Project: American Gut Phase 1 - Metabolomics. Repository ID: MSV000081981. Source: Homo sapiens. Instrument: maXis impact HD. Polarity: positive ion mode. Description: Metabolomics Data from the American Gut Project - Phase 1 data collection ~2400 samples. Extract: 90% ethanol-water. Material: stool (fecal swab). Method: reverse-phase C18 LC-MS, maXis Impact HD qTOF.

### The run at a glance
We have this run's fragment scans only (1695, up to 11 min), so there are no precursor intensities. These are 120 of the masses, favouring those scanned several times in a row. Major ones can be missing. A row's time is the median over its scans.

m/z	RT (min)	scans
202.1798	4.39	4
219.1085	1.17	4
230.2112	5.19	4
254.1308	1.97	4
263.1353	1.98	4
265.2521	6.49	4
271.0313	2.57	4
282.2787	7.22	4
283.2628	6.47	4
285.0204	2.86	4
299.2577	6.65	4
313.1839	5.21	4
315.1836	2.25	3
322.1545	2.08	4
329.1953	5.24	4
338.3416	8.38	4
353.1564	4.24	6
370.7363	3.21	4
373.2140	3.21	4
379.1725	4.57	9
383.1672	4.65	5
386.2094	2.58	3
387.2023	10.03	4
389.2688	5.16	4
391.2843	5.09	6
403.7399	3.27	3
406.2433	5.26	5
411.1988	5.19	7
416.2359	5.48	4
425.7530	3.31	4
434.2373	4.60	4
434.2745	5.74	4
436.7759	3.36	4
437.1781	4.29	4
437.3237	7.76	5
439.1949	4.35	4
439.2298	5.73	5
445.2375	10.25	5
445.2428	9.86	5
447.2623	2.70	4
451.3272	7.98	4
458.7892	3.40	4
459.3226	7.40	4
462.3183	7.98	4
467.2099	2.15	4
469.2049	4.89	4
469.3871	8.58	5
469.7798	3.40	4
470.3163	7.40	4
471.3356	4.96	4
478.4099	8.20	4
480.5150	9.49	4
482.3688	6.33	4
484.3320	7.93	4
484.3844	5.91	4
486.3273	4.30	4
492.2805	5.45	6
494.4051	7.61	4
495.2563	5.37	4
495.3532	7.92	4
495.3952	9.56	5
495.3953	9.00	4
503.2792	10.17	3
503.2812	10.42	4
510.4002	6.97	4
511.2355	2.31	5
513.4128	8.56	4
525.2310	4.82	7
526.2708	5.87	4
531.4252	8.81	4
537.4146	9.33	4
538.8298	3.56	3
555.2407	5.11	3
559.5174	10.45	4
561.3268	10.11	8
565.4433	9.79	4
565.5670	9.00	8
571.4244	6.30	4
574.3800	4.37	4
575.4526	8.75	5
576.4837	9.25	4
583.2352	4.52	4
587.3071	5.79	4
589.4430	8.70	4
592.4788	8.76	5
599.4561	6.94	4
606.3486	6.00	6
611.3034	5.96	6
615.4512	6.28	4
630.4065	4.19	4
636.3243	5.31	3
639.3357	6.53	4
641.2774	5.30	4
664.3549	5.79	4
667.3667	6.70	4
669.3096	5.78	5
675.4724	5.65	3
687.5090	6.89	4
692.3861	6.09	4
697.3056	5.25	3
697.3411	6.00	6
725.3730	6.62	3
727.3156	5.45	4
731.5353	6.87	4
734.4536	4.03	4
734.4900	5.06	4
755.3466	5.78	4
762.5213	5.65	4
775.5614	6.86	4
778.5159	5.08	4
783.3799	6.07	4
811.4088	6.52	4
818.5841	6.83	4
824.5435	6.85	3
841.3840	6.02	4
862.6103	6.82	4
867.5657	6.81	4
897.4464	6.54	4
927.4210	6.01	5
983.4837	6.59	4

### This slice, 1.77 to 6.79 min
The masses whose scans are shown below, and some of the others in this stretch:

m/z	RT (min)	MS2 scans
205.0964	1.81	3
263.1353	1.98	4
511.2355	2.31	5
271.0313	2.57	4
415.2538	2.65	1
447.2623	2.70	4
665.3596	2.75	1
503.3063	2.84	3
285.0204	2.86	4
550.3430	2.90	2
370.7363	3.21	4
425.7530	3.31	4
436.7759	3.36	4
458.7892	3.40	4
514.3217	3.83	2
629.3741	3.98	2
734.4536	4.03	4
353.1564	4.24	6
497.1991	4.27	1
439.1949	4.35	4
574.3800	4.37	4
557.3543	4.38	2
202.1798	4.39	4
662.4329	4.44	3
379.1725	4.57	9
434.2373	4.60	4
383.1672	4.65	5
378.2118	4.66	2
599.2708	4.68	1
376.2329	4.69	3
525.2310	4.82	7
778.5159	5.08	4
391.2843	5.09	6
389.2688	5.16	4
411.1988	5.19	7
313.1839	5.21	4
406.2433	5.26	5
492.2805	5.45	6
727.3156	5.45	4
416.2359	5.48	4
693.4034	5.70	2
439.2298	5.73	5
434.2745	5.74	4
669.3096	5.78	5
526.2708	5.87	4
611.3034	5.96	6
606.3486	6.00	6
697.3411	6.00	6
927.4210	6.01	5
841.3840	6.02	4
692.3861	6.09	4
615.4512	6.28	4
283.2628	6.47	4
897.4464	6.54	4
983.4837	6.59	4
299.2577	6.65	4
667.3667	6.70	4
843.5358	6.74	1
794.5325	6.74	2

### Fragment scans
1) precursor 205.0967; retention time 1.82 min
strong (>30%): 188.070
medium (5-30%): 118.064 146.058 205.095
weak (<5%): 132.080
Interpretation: [M+H]+, C11H12N2O2, C(=O)(O)C(N)Cc1c[nH]c2ccccc12, Tryptophan [level 2] Could also be O=C(O)CNCc1c[nH]c2ccccc12.
Fragment ions:
- 205.095 C11H13N2O2+ precursor
- 188.070 C11H10NO2+
- 132.080 C9H10N+

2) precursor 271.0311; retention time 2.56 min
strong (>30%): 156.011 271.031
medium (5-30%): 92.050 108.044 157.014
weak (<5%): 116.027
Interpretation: Neutral formula C9H10N4O2S2 ([M+H]+); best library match sulfamethizole, SMILES Cc1nnc(NS(=O)(=O)c2ccc(N)cc2)s1.
Fragment ions:
- 271.031 C9H11N4O2S2+ precursor
- 156.011 C6H6NO2S+ (piece *S(=O)(=O)c1ccc(N)cc1)
- 116.027 C3H6N3S+
- 108.044 C6H6NO+
- 92.050 C6H6N+ (piece *c1ccc(N)cc1)

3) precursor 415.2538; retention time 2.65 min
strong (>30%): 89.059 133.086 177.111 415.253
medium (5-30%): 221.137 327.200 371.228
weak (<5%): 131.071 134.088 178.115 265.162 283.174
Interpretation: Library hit: Nonaethylene glycol; C18H38O10; [M+H]+; OCCOCCOCCOCCOCCOCCOCCOCCOCCO.
Fragment ions:
- 415.253 C18H39O10+ precursor
- 371.228 C16H35O9+
- 327.200 C14H31O8+ (piece *OCCOCCOCCOCCOCCOCCOCCO)
- 283.174 C12H27O7+ (piece *OCCOCCOCCOCCOCCOCCO)
- 221.137 C10H21O5+ (piece *CCOCCOCCOCCOCCO)
- 131.071 C6H11O3+
- 89.059 C4H9O2+ (piece *CCOCCO)

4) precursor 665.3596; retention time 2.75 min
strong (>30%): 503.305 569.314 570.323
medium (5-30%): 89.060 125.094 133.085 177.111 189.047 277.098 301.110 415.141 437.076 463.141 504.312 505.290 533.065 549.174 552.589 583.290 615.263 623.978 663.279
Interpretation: C28H57O17+; most likely C28H56O17 as [M+H]+. No structure assigned. This scan alone may not settle the call.
Fragment ions:
- 569.314 C26H49O13+
- 503.305 C22H47O12+
- 89.060 C4H9O2+
Chance of each structure for C28H56O17 [M+H]+:
- OCCOCCOCCOCCOCCOCCOCCOCCOCCOCCOCCOC1OC(CO)C(O)C(O)C1O (in silico) 18%
- other 82%

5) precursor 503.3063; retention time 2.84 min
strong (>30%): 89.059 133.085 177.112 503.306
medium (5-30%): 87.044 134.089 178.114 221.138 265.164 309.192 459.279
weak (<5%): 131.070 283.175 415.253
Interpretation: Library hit: undecaethylene glycol; C22H46O12; [M+H]+; OCCOCCOCCOCCOCCOCCOCCOCCOCCOCCOCCO.
Fragment ions:
- 503.306 C22H47O12+ precursor
- 283.175 C12H27O7+ (piece *OCCOCCOCCOCCOCCOCCO)
- 265.164 C12H25O6+ (piece *CCOCCOCCOCCOCCOCCO)
- 221.138 C10H21O5+ (piece *CCOCCOCCOCCOCCO)
- 131.070 C6H11O3+
- 89.059 C4H9O2+ (piece *CCOCCO)
- 87.044 C4H7O2+

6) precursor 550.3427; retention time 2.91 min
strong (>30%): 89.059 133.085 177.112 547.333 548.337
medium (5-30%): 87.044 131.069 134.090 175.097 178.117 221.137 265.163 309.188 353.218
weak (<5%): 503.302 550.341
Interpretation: C23H52NO13+; most likely C23H48O13 as [M+NH4]+. No structure assigned.
Fragment ions:
- 503.302 C22H47O12+
- 265.163 C12H25O6+
- 221.137 C10H21O5+
- 175.097 C8H15O4+
- 131.069 C6H11O3+
- 89.059 C4H9O2+
- 87.044 C4H7O2+
Chance of each structure for C23H48O13 [M+NH4]+:
- OCCOCCOCCOCCOCCOCCOCCOCCOCCOCCOCCOCO (in silico) 6%
- OCCOCCOCCOCCOCCOCCOCCOCCOCCOCCOCC(O)CO (in silico) 5%
- other 89%

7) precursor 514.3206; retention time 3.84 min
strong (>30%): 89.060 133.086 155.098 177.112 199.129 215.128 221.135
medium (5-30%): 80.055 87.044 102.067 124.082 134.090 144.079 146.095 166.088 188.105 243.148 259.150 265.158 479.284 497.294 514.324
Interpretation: C23H48NO11+; most likely C23H44O11 as [M+NH4]+. No structure assigned.
Fragment ions:
- 514.324 C23H48NO11+ precursor
- 497.294 C23H45O11+
- 479.284 C23H43O10+
- 265.158 C19H21O+
- 215.128 C11H19O4+
- 89.060 C4H9O2+
- 87.044 C4H7O2+
Chance of each structure for C23H44O11 [M+NH4]+:
- O=C(O)CCCCCCCC(=O)OCCOCCOCCOCCOCCOCCOCCO (in silico) 18%
- other 82%

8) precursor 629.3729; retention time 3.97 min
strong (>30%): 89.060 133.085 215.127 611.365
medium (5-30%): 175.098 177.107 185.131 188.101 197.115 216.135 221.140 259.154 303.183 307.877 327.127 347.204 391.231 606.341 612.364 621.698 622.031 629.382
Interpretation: C29H57O14+; most likely C29H56O14 as [M+H]+. No structure assigned.
Fragment ions:
- 611.365 C29H55O13+
- 391.231 C19H35O8+
- 347.204 C17H31O7+
- 327.127 C12H23O10+
- 259.154 C13H23O5+
- 215.127 C11H19O4+
- 185.131 C14H17+
- 89.060 C4H9O2+
Chance of each structure for C29H56O14 [M+H]+:
- O=C(O)CCCCCCCC(=O)OCCOCCOCCOCCOCCOCCOCCOCCOCCOCCO (in silico) 20%
- other 80%

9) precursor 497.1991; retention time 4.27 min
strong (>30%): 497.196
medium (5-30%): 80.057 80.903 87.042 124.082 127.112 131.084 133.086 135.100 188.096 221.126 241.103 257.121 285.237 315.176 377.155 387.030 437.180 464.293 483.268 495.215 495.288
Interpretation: Ion formula probably C22H34NaO11+.

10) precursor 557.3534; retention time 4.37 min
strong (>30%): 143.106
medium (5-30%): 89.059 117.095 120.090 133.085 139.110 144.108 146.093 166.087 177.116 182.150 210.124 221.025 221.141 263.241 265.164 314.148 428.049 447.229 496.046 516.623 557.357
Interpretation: Ion formula C26H53O12+; adduct and structure open.
Fragment ions:
- 557.357 C26H53O12+ precursor
- 265.164 C12H25O6+
- 143.106 C8H15O2+
- 89.059 C4H9O2+

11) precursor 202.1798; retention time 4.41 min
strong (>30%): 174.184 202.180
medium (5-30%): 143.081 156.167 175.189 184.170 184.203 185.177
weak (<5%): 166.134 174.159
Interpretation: C11H24NO2+; most likely C11H23NO2 as [M+H]+. No structure assigned.
Fragment ions:
- 202.180 C11H24NO2+ precursor
- 184.170 C11H22NO+
- 174.184 C10H24NO+
Chance of each structure for C11H23NO2 [M+H]+:
- CCCCCCCCN(C=O)CCO (in silico) 18%
- other 82%

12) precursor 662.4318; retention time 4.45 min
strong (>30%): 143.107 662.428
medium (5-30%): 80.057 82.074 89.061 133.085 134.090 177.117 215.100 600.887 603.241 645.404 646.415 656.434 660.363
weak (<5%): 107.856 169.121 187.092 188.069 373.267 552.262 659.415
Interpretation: Ion formula C30H64NO14+; adduct and structure open.
Fragment ions:
- 662.428 C30H64NO14+ precursor
- 645.404 C30H61O14+
- 143.107 C8H15O2+

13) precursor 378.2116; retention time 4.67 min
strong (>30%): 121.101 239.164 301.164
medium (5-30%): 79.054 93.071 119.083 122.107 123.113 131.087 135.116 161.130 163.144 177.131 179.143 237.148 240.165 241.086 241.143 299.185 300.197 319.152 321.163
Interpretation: C17H32NO8+; most likely C17H28O8 as [M+NH4]+. No structure assigned.
Fragment ions:
- 301.164 C15H25O6+
- 299.185 C16H27O5+
- 241.143 C13H21O4+
- 239.164 C14H23O3+
- 237.148 C14H21O3+
- 179.143 C12H19O+
- 135.116 C10H15+
- 121.101 C9H13+
- 79.054 C6H7+
Chance of each structure for C17H28O8 [M+NH4]+:
- [5-acetyloxy-3,3-bis(2-acetyloxyethyl)pentyl] acetate, CC(=O)OCCC(CCOC(C)=O)(CCOC(C)=O)CCOC(C)=O 14%
- 4,6,8-triacetyloxynonan-2-yl acetate, CC(=O)OC(C)CC(CC(CC(C)OC(C)=O)OC(C)=O)OC(C)=O 11%
- [(2R,3R,4R,5S)-3,4,5-triacetyloxynonan-2-yl] acetate, CCCCC(OC(C)=O)C(OC(C)=O)C(OC(C)=O)C(C)OC(C)=O 6%
- CC(=O)OCC(CCCCCC(COC(C)=O)OC(C)=O)OC(C)=O (in silico) 3%
- other 66%

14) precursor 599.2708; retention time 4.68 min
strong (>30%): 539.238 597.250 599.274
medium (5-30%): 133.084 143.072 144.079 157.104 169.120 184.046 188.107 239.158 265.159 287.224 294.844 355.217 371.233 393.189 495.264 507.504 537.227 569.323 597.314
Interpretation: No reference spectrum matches. Formula: undetermined.

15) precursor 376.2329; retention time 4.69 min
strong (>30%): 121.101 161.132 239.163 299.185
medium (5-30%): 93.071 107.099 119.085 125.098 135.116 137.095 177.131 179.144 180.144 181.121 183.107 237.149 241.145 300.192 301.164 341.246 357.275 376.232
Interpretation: C18H34NO7+; most likely C18H30O7 as [M+NH4]+. No structure assigned.
Fragment ions:
- 376.232 C18H34NO7+ precursor
- 301.164 C15H25O6+
- 299.185 C16H27O5+
- 241.145 C16H19NO+•
- 239.163 C14H23O3+
- 181.121 C11H17O2+
- 161.132 C12H17+
- 137.095 C9H13O+
- 135.116 C10H15+
- 121.101 C9H13+
- 119.085 C9H11+

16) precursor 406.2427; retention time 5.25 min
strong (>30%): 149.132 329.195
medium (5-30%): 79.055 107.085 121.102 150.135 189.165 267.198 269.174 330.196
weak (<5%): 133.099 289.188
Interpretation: C19H36NO8+; most likely C19H32O8 as [M+NH4]+. No structure assigned. Likely class: Carboxylic acids and derivatives.
Fragment ions:
- 329.195 C17H29O6+
- 269.174 C15H25O4+
- 149.132 C11H17+
- 121.102 C9H13+
- 107.085 C8H11+
- 79.055 C6H7+

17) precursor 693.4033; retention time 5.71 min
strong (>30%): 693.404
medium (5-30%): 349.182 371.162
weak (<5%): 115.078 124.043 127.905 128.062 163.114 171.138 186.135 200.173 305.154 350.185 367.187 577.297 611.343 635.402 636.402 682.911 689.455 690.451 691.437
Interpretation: Level 4: C40H49FN8O2 | [M+H]+.
Fragment ions:
- 693.404 C40H50FN8O2+ precursor
- 636.402 C38H50N7O2+
- 577.297 C36H38FN4O2+
- 350.185 C21H24N3O2+
- 349.182 C21H22FN4+
- 305.154 C21H21O2+
- 186.135 C7H16N5O+
- 171.138 C10H19O2+
- 128.062 C5H7FN3+
- 124.043 C6H5FN2+•

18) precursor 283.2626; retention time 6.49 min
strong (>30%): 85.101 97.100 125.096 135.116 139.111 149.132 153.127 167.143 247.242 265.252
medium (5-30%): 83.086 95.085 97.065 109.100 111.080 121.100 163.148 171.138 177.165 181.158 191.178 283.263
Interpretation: Ion formula C18H35O2+; adduct and structure open.
Fragment ions:
- 283.263 C18H35O2+ precursor
- 265.252 C18H33O+
- 247.242 C18H31+
- 181.158 C12H21O+
- 171.138 C10H19O2+
- 167.143 C11H19O+
- 153.127 C10H17O+
- 149.132 C11H17+
- 139.111 C9H15O+
- 135.116 C10H15+
- 125.096 C8H13O+
- 121.100 C9H13+
- 111.080 C7H11O+
- 109.100 C8H13+
- 97.100 C7H13+
- 97.065 C6H9O+
- 95.085 C7H11+
- 85.101 C6H13+
- 83.086 C6H11+

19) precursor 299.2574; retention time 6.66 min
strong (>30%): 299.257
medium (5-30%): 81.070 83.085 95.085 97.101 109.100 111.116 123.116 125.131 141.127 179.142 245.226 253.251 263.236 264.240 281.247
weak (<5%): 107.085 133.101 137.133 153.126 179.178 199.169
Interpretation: Ion formula C18H35O3+; adduct and structure open. Likely class: Fatty Acyls.
Fragment ions:
- 299.257 C18H35O3+ precursor
- 281.247 C18H33O2+
- 263.236 C18H31O+
- 253.251 C17H33O+
- 245.226 C18H29+
- 199.169 C12H23O2+
- 179.178 C13H23+
- 153.126 C10H17O+
- 141.127 C9H17O+
- 137.133 C10H17+
- 111.116 C8H15+
- 109.100 C8H13+
- 107.085 C8H11+
- 97.101 C7H13+
- 95.085 C7H11+
- 83.085 C6H11+
- 81.070 C6H9+

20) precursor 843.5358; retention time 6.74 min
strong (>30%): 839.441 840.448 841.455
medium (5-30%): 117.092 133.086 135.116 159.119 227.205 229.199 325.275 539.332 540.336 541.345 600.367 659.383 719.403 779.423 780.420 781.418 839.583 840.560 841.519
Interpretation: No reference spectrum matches. Formula: undetermined. By mass alone: 135.116 C10H15+.

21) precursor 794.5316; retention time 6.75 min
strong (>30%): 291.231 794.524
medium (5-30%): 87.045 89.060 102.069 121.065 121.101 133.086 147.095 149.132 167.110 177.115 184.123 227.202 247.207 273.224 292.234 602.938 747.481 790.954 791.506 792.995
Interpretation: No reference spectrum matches. Formula: undetermined. By mass alone: 149.132 C11H17+, 121.101 C9H13+, 89.060 C4H9O2+, 87.045 C4H7O2+. Commonly read as 89.060 (polyethylene glycol unit), though other structures fit.

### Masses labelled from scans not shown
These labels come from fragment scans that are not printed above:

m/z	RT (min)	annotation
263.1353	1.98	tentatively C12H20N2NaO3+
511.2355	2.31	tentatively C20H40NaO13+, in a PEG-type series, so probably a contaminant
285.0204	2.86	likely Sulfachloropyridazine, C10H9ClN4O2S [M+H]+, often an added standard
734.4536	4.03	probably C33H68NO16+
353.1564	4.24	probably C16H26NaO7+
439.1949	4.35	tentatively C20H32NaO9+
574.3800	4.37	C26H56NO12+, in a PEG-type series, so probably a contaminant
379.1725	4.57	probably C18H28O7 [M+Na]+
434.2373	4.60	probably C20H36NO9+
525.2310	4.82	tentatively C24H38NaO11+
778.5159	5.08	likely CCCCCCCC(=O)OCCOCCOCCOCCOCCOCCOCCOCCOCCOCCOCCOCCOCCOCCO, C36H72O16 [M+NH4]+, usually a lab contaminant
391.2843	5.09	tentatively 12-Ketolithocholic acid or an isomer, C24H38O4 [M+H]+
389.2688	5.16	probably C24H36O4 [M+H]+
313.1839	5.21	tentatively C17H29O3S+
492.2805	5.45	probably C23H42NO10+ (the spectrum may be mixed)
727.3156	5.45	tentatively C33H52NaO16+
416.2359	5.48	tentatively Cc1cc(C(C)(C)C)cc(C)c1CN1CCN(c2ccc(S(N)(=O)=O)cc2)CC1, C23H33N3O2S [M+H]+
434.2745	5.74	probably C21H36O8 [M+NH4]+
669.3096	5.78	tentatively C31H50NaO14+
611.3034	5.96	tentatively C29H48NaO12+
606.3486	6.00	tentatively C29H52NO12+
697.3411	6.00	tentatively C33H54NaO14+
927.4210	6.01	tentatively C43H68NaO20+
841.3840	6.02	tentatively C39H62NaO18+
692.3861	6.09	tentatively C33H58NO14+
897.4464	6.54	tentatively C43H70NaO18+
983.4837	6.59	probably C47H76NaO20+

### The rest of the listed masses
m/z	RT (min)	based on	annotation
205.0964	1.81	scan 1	putatively Tryptophan or an isomer, C11H12N2O2 [M+H]+
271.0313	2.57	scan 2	putatively sulfamethizole, C9H10N4O2S2 [M+H]+, often an added standard
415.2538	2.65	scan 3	putatively Nonaethylene glycol, C18H38O10 [M+H]+, usually a lab contaminant
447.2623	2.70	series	likely an ethoxylated polymer, in a series 44.026 Da apart in neutral mass
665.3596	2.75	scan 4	probably C28H56O17 [M+H]+
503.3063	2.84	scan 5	putatively undecaethylene glycol, C22H46O12 [M+H]+, usually a lab contaminant
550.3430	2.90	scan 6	probably C23H48O13 [M+NH4]+
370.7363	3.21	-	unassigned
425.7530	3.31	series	likely an ethoxylated polymer, in a series 44.026 Da apart in neutral mass
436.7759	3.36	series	likely an ethoxylated polymer, in a series 44.026 Da apart in neutral mass
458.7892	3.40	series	likely an ethoxylated polymer, in a series 44.026 Da apart in neutral mass
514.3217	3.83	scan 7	probably C23H44O11 [M+NH4]+
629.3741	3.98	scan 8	probably C29H56O14 [M+H]+, in a PEG-type series, so probably a contaminant
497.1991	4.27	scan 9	tentatively C22H34NaO11+
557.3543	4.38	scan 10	C26H53O12+, in a PEG-type series, so probably a contaminant
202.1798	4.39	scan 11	probably C11H23NO2 [M+H]+
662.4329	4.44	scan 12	C30H64NO14+
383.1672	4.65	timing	probably [M+Na]+ of the molecule that gives 378.2118 (C17H28O8)
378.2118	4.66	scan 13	probably C17H28O8 [M+NH4]+
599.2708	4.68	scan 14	unassigned
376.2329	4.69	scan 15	probably C18H30O7 [M+NH4]+
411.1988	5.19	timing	probably [M+Na]+ of the molecule that gives 406.2433 (C19H32O8)
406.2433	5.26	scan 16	probably C19H32O8 [M+NH4]+
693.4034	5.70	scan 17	probably C40H49FN8O2 [M+H]+
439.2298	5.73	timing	probably [M+Na]+ of the molecule that gives 434.2745 (C21H36O8)
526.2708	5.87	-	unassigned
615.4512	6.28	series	likely an ethoxylated polymer, in a series 44.026 Da apart in neutral mass
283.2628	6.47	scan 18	C18H35O2+
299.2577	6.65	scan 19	C18H35O3+
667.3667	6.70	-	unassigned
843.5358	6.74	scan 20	unassigned
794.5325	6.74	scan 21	unassigned

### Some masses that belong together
- At 4.66 min, 2 masses probably come from one molecule, C17H28O8: 378.2118 [M+NH4]+ and 383.1672 [M+Na]+.
- At 5.26 min, 2 masses probably come from one molecule, C19H32O8: 406.2433 [M+NH4]+ and 411.1988 [M+Na]+.
- At 5.74 min, 2 masses probably come from one molecule, C21H36O8: 434.2745 [M+NH4]+ and 439.2298 [M+Na]+.